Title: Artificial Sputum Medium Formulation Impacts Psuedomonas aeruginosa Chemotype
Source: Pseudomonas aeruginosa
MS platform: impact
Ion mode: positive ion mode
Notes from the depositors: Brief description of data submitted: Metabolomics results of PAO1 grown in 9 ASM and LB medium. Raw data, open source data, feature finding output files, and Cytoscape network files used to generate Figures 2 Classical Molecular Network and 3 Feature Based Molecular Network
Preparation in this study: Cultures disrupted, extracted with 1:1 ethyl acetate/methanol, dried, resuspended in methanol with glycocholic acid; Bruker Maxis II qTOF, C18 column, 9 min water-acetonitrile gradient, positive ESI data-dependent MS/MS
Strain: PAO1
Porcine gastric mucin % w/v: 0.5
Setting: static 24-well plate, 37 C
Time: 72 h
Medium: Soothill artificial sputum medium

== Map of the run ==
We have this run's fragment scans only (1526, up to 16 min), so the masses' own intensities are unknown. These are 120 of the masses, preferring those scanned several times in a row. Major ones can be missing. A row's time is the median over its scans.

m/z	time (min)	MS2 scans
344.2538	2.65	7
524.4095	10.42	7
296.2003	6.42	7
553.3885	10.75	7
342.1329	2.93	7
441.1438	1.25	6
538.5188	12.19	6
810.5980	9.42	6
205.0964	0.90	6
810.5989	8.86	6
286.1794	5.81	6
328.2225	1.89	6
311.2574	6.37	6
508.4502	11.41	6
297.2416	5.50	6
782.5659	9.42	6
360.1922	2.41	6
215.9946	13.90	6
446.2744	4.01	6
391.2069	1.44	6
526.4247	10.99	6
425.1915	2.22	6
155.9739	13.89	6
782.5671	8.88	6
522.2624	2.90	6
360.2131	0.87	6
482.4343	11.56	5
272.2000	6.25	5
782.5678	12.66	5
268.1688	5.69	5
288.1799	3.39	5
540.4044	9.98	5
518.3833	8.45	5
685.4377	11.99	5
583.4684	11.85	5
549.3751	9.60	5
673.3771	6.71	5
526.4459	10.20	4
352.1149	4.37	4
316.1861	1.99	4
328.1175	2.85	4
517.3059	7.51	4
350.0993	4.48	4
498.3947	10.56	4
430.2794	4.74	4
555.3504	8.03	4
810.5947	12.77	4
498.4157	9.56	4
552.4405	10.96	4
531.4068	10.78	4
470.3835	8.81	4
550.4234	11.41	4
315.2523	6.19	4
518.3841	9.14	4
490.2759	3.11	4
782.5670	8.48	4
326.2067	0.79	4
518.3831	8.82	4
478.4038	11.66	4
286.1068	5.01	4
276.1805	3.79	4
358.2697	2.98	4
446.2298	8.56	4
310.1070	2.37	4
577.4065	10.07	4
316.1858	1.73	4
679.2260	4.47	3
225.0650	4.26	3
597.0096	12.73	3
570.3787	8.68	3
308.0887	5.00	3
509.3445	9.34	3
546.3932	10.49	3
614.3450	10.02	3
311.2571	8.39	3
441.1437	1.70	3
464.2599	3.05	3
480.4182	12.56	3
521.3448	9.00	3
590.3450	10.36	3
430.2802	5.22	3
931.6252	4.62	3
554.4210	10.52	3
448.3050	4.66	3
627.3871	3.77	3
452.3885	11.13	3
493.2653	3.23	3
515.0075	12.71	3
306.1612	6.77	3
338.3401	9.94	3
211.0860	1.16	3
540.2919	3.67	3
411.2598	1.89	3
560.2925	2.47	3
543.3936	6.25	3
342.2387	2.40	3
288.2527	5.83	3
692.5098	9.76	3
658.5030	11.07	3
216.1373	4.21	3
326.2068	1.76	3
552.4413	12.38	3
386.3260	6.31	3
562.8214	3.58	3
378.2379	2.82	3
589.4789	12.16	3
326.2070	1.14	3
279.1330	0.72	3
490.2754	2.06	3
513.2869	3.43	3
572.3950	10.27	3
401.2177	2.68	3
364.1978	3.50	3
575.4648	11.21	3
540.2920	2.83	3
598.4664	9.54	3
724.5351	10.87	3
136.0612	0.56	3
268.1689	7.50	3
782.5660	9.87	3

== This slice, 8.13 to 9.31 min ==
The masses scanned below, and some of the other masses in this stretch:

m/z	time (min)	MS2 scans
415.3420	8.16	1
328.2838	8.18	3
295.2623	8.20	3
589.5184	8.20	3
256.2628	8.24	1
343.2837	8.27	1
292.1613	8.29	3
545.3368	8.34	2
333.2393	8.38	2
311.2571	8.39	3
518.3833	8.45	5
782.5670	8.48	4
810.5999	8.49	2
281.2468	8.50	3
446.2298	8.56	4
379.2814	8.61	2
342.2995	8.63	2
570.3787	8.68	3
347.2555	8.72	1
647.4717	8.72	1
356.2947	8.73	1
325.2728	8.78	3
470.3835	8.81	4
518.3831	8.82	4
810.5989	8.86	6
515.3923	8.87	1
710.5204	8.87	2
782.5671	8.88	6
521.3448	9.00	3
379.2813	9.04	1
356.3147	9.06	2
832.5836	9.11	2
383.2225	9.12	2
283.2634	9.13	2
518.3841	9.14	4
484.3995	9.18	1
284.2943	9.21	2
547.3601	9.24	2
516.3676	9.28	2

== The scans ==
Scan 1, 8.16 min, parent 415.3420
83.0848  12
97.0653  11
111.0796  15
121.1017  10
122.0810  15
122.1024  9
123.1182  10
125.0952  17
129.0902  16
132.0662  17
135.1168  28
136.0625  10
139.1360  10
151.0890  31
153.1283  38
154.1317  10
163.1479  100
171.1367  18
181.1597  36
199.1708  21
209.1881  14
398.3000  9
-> Low-mass fragments fit 163.1479 C12H19+, 135.1168 C10H15+, 132.0662 C5H10NO3+, 122.0810 C4H12NO3+, 121.1017 C9H13+, 97.0653 C6H9O+, 83.0848 C6H11+.

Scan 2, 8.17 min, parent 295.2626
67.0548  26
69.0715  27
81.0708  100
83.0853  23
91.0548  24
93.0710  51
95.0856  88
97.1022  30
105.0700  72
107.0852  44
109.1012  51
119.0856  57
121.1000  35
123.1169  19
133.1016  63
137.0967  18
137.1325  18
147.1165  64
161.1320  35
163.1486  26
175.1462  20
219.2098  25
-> The ion is C19H35O2+.
Assigned peaks: 67.0548: C5H7+; 83.0853: C6H11+; 91.0548: C7H7+; 95.0856: C7H11+; 105.0700: C8H9+; 107.0852: C8H11+ (C11H24O2 lost); 109.1012: C8H13+ (C11H22O2 lost); 119.0856: C9H11+; 121.1000: C9H13+ (C10H22O2 lost); 123.1169: C9H15+ (C10H20O2 lost); 133.1016: C10H13+; 137.0967: C9H13O+ (C10H22O lost); 137.1325: C10H17+ (C9H18O2 lost); 147.1165: C11H15+; 161.1320: C12H17+; 163.1486: C12H19+ (C7H16O2 lost); 219.2098: C16H27+ (C3H8O2 lost)

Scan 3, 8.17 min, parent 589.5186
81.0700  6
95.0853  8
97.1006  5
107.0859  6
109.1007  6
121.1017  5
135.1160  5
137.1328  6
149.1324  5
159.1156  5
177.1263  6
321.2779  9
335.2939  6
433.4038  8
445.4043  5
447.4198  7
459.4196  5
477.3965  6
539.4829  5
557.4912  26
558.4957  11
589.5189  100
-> Tentative composition C38H69O4+.
Assigned peaks: 81.0700: C6H9+; 95.0853: C7H11+; 97.1006: C7H13+; 107.0859: C8H11+; 109.1007: C8H13+; 121.1017: C9H13+; 135.1160: C10H15+; 137.1328: C10H17+; 149.1324: C11H17+; 177.1263: C12H17O+; 321.2779: C21H37O2+; 335.2939: C22H39O2+; 433.4038: C29H53O2+ (C9H16O2 lost); 445.4043: C30H53O2+ (C8H16O2 lost); 447.4198: C30H55O2+ (C8H14O2 lost); 459.4196: C31H55O2+ (C7H14O2 lost); 539.4829: C37H63O2+; 557.4912: C37H65O3+ (CH4O lost); 589.5189: C38H69O4+ (precursor)

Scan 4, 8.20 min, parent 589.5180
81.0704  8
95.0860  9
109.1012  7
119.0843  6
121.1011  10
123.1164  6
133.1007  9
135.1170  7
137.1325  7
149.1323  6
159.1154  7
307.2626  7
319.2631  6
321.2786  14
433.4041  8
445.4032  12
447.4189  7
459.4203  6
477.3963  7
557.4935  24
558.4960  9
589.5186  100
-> Tentative composition C38H69O4+.
Assigned peaks: 81.0704: C6H9+; 95.0860: C7H11+; 109.1012: C8H13+; 121.1011: C9H13+; 123.1164: C9H15+; 133.1007: C10H13+; 135.1170: C10H15+; 137.1325: C10H17+; 149.1323: C11H17+; 307.2626: C20H35O2+; 319.2631: C21H35O2+; 321.2786: C21H37O2+; 433.4041: C29H53O2+ (C9H16O2 lost); 445.4032: C30H53O2+ (C8H16O2 lost); 447.4189: C30H55O2+ (C8H14O2 lost); 459.4203: C31H55O2+ (C7H14O2 lost); 557.4935: C37H65O3+ (CH4O lost); 589.5186: C38H69O4+ (precursor)

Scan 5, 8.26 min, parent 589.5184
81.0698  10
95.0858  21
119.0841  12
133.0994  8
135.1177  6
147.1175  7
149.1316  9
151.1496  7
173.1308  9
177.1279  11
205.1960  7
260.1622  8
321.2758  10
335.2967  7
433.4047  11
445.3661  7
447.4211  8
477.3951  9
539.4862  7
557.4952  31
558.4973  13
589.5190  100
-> Tentative composition C38H69O4+. This scan alone may not settle the call.

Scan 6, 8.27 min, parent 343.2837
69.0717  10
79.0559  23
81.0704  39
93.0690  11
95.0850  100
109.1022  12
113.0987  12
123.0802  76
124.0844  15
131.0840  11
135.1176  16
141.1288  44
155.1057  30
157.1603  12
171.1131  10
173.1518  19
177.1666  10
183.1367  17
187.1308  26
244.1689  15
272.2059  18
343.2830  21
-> Tentative composition C20H39O4+.
Ranked candidates for C20H38O4 [M+H]+: [(E)-2,4-dihydroxyoctadec-12-enyl] acetate, CCCCCC=CCCCCCCCC(O)CC(O)COC(C)=O 19%; not listed 81%
Assigned peaks: 81.0704: C6H9+; 93.0690: C7H9+; 95.0850: C7H11+; 123.0802: C8H11O+; 135.1176: C10H15+; 155.1057: C9H15O2+ (C11H24O2 lost); 343.2830: C20H39O4+ (precursor)

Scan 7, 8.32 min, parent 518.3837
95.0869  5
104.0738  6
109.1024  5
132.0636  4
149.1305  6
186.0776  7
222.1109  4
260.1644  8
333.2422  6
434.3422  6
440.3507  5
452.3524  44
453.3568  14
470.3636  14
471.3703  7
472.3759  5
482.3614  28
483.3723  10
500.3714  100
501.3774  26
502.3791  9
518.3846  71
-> Ranked ion formulas (unconfirmed): C31H52NO5+ 0.90. Assuming C31H52NO5+: fragments: 500.3714 C31H50NO4+, 482.3614 C31H48NO3+, 472.3759 C30H50NO3+, 470.3636 C30H48NO3+, 452.3524 C30H46NO2+, 440.3507 C29H46NO2+, 434.3422 C30H44NO+, 333.2422 C21H33O3+, 260.1644 C16H22NO2+.

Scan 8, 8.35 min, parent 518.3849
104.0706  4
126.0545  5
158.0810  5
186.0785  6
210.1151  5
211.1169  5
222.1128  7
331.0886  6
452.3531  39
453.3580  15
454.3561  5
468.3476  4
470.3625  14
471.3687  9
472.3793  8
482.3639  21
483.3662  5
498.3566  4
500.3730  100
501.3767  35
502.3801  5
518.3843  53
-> Losses from the precursor: 2 H2O to 482.3639. Low-mass fragments fit 158.0810 C7H12NO3+.

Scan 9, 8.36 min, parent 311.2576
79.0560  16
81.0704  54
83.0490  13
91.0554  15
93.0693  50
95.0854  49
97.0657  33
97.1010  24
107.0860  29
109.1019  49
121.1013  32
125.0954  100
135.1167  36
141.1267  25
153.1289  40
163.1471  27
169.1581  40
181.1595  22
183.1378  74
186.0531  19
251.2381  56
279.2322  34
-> The ion is C19H35O3+. This scan alone may not settle the call.
Assigned peaks: 81.0704: C6H9+; 83.0490: C5H7O+; 93.0693: C7H9+; 95.0854: C7H11+; 97.1010: C7H13+; 107.0860: C8H11+; 109.1019: C8H13+; 121.1013: C9H13+ (C10H22O3 lost); 125.0954: C8H13O+ (C11H22O2 lost); 135.1167: C10H15+ (C9H20O3 lost); 141.1267: C9H17O+ (C10H18O2 lost); 163.1471: C12H19+ (C7H16O3 lost); 169.1581: C11H21O+ (C8H14O2 lost); 183.1378: C11H19O2+ (C8H16O lost); 279.2322: C18H31O2+ (CH4O lost)

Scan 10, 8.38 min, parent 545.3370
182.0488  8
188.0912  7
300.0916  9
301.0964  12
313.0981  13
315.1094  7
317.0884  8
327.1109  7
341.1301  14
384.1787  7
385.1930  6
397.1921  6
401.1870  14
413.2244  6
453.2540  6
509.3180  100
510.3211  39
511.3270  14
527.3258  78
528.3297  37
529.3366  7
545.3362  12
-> Losses from the precursor: H2O to 527.3258, 2 H2O to 509.3180.

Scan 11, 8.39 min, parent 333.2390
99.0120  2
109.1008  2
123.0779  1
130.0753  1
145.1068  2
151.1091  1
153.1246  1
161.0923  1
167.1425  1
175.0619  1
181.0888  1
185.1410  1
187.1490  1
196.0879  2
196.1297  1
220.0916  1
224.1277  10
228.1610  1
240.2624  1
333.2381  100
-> The ion is C19H34NaO3+. Another ion of the same compound would help confirm this.

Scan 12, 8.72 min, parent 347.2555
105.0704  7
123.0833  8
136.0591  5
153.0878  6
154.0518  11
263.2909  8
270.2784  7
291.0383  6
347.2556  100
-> Tentative composition C20H36NaO3+. Another ion of the same compound would help confirm this.

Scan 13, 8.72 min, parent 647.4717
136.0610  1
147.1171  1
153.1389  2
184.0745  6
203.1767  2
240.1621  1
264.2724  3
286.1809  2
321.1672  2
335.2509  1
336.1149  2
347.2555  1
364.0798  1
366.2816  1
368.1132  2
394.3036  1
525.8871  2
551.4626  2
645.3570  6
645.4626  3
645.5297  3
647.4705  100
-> Low-mass fragments fit 153.1389 C9H17N2+, 147.1171 C11H15+.

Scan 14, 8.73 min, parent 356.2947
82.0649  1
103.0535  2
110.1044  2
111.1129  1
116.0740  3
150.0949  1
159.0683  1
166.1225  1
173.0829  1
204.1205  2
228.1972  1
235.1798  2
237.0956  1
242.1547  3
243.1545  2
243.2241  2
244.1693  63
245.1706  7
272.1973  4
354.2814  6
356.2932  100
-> Ranked ion formulas (unconfirmed): C24H38NO+ 0.42.

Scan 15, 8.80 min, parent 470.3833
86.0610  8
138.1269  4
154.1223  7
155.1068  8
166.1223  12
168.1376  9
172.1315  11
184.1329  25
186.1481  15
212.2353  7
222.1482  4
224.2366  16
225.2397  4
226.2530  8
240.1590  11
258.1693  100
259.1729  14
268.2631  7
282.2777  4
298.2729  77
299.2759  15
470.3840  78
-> Ranked ion formulas (unconfirmed): C27H52NO5+ 0.74. Assuming C27H52NO5+: peaks explained: 298.2729 C18H36NO2+, 282.2777 C18H36NO+, 268.2631 C17H34NO+, 258.1693 C13H24NO4+, 240.1590 C13H22NO3+, 226.2530 C15H32N+, 224.2366 C15H30N+, 222.1482 C13H20NO2+, 186.1481 C10H20NO2+, 184.1329 C10H18NO2+, 168.1376 C10H18NO+, 166.1223 C10H16NO+, 155.1068 C9H15O2+, 154.1223 C9H16NO+, 138.1269 C9H16N+.

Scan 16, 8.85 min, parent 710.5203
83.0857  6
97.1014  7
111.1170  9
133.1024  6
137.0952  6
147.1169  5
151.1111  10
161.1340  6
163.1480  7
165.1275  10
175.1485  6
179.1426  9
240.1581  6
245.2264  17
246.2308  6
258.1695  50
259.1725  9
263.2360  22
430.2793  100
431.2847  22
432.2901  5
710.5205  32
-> Low-mass fragments fit 165.1275 C11H17O+, 163.1480 C12H19+, 147.1169 C11H15+, 111.1170 C8H15+, 97.1014 C7H13+, 83.0857 C6H11+.

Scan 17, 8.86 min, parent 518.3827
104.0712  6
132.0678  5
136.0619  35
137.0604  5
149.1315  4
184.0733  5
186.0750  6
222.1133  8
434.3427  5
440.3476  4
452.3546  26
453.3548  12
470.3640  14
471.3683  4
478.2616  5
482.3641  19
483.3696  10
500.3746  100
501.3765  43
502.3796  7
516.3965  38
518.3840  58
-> The ion is C31H52NO5+. This scan alone may not settle the call.
Assigned peaks: 104.0712: C4H10NO2+; 137.0604: C8H9O2+; 149.1315: C11H17+; 186.0750: C8H12NO4+; 222.1133: C12H16NO3+; 434.3427: C30H44NO+; 453.3548: C27H49O5+ (C4H3N lost); 470.3640: C30H48NO3+ (CH4O2 lost); 482.3641: C31H48NO3+ (2 H2O lost); 483.3696: C31H49NO3+•; 500.3746: C31H50NO4+ (H2O lost); 518.3840: C31H52NO5+ (precursor)

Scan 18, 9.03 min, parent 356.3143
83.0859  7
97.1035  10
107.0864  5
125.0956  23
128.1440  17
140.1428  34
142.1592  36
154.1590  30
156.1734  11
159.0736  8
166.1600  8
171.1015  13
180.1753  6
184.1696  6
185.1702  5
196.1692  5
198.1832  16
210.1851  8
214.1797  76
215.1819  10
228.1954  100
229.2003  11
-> Tentative composition C21H42NO3+.
Assigned peaks: 83.0859: C6H11+; 107.0864: C8H11+; 125.0956: C8H13O+; 128.1440: C8H18N+; 140.1428: C9H18N+; 142.1592: C9H20N+; 154.1590: C10H20N+; 171.1015: C9H15O3+ (C12H27N lost); 180.1753: C12H22N+ (C9H20O3 lost); 184.1696: C11H22NO+ (C10H20O2 lost); 196.1692: C12H22NO+ (C9H20O2 lost); 210.1851: C13H24NO+ (C8H18O2 lost); 214.1797: C12H24NO2+ (C9H18O lost); 228.1954: C13H26NO2+ (C8H16O lost)

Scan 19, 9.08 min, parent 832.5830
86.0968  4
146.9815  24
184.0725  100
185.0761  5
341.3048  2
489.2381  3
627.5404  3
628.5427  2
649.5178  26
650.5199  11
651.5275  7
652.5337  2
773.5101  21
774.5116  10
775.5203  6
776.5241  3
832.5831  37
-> Tentative composition C46H84NNaO8P+.
Assigned peaks: 86.0968: C5H12N+; 146.9815: C2H5NaO4P+; 773.5101: C43H75NaO8P+ (C3H9N lost); 775.5203: C43H77NaO8P+ (C3H7N lost); 832.5831: C46H84NNaO8P+ (precursor)

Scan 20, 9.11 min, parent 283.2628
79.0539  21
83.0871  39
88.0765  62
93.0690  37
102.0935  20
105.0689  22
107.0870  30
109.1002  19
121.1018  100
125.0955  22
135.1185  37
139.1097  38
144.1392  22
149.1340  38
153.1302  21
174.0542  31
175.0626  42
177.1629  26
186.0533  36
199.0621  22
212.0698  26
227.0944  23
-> Tentative composition C18H35O2+. Some main peaks are unassigned, so the spectrum may be mixed.

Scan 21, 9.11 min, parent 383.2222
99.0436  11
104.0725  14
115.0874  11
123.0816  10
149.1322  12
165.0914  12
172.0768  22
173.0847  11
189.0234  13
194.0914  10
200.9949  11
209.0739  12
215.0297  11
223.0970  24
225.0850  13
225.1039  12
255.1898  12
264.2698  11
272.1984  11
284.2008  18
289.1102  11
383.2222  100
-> Tentative composition C24H31O4+. This spectrum alone may not be enough to confirm it.

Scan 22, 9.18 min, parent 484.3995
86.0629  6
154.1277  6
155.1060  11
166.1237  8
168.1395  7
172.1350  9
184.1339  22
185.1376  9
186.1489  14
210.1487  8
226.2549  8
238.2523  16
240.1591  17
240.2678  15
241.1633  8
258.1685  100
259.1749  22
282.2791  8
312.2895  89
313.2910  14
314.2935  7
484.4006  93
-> Ranked ion formulas (unconfirmed): C28H54NO5+ 0.41.

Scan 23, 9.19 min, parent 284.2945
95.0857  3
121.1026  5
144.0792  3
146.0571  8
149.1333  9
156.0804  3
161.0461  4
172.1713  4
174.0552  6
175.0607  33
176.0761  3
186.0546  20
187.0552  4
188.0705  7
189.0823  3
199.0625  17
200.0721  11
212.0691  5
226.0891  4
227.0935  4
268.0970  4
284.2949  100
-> Tentative composition C18H38NO+.

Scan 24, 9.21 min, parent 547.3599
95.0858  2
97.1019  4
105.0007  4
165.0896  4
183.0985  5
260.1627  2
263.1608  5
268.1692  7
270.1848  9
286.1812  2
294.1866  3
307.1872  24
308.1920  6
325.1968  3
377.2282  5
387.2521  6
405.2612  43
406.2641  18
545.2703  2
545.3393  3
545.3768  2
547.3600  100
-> Low-mass fragments fit 97.1019 C7H13+, 95.0858 C7H11+.

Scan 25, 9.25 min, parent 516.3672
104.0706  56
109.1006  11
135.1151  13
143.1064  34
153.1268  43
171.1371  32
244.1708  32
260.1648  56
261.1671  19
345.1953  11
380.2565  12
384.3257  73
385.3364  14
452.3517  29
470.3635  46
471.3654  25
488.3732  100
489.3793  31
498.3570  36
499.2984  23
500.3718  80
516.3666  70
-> Losses from the precursor: H2O to 498.3570, CO to 488.3732, CH2O2 to 470.3635, C5H8O4 to 384.3257. Low-mass fragments fit 109.1006 C8H13+, 104.0706 C4H10NO2+.

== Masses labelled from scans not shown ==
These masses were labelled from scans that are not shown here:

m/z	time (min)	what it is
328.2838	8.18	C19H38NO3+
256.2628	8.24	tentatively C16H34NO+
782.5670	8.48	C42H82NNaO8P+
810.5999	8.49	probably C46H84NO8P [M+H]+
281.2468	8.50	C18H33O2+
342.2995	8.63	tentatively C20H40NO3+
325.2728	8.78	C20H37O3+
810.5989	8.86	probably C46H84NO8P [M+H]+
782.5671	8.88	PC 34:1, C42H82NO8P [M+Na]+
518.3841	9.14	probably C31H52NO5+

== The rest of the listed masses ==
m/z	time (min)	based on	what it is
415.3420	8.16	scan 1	unlabelled
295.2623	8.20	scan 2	C19H35O2+
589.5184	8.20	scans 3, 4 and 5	tentatively C38H69O4+
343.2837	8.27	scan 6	tentatively C20H39O4+
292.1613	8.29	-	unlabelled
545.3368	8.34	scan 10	unlabelled
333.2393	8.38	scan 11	probably C19H34NaO3+
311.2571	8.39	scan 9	probably C19H35O3+
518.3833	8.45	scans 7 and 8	unlabelled
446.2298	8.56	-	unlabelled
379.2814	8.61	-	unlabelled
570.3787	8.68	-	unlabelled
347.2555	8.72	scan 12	tentatively C20H36NaO3+
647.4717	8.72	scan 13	unlabelled
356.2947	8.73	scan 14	unlabelled
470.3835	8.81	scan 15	unlabelled
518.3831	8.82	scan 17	probably C31H52NO5+
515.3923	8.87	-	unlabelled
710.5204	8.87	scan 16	unlabelled
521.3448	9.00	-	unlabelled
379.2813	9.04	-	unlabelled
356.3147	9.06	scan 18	tentatively C21H42NO3+
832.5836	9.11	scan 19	tentatively C46H84NNaO8P+
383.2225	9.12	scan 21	tentatively C24H31O4+
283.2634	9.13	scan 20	tentatively C18H35O2+ (the spectrum may be mixed)
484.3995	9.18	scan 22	unlabelled
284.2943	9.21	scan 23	tentatively C18H38NO+
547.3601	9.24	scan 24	unlabelled
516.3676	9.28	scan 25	unlabelled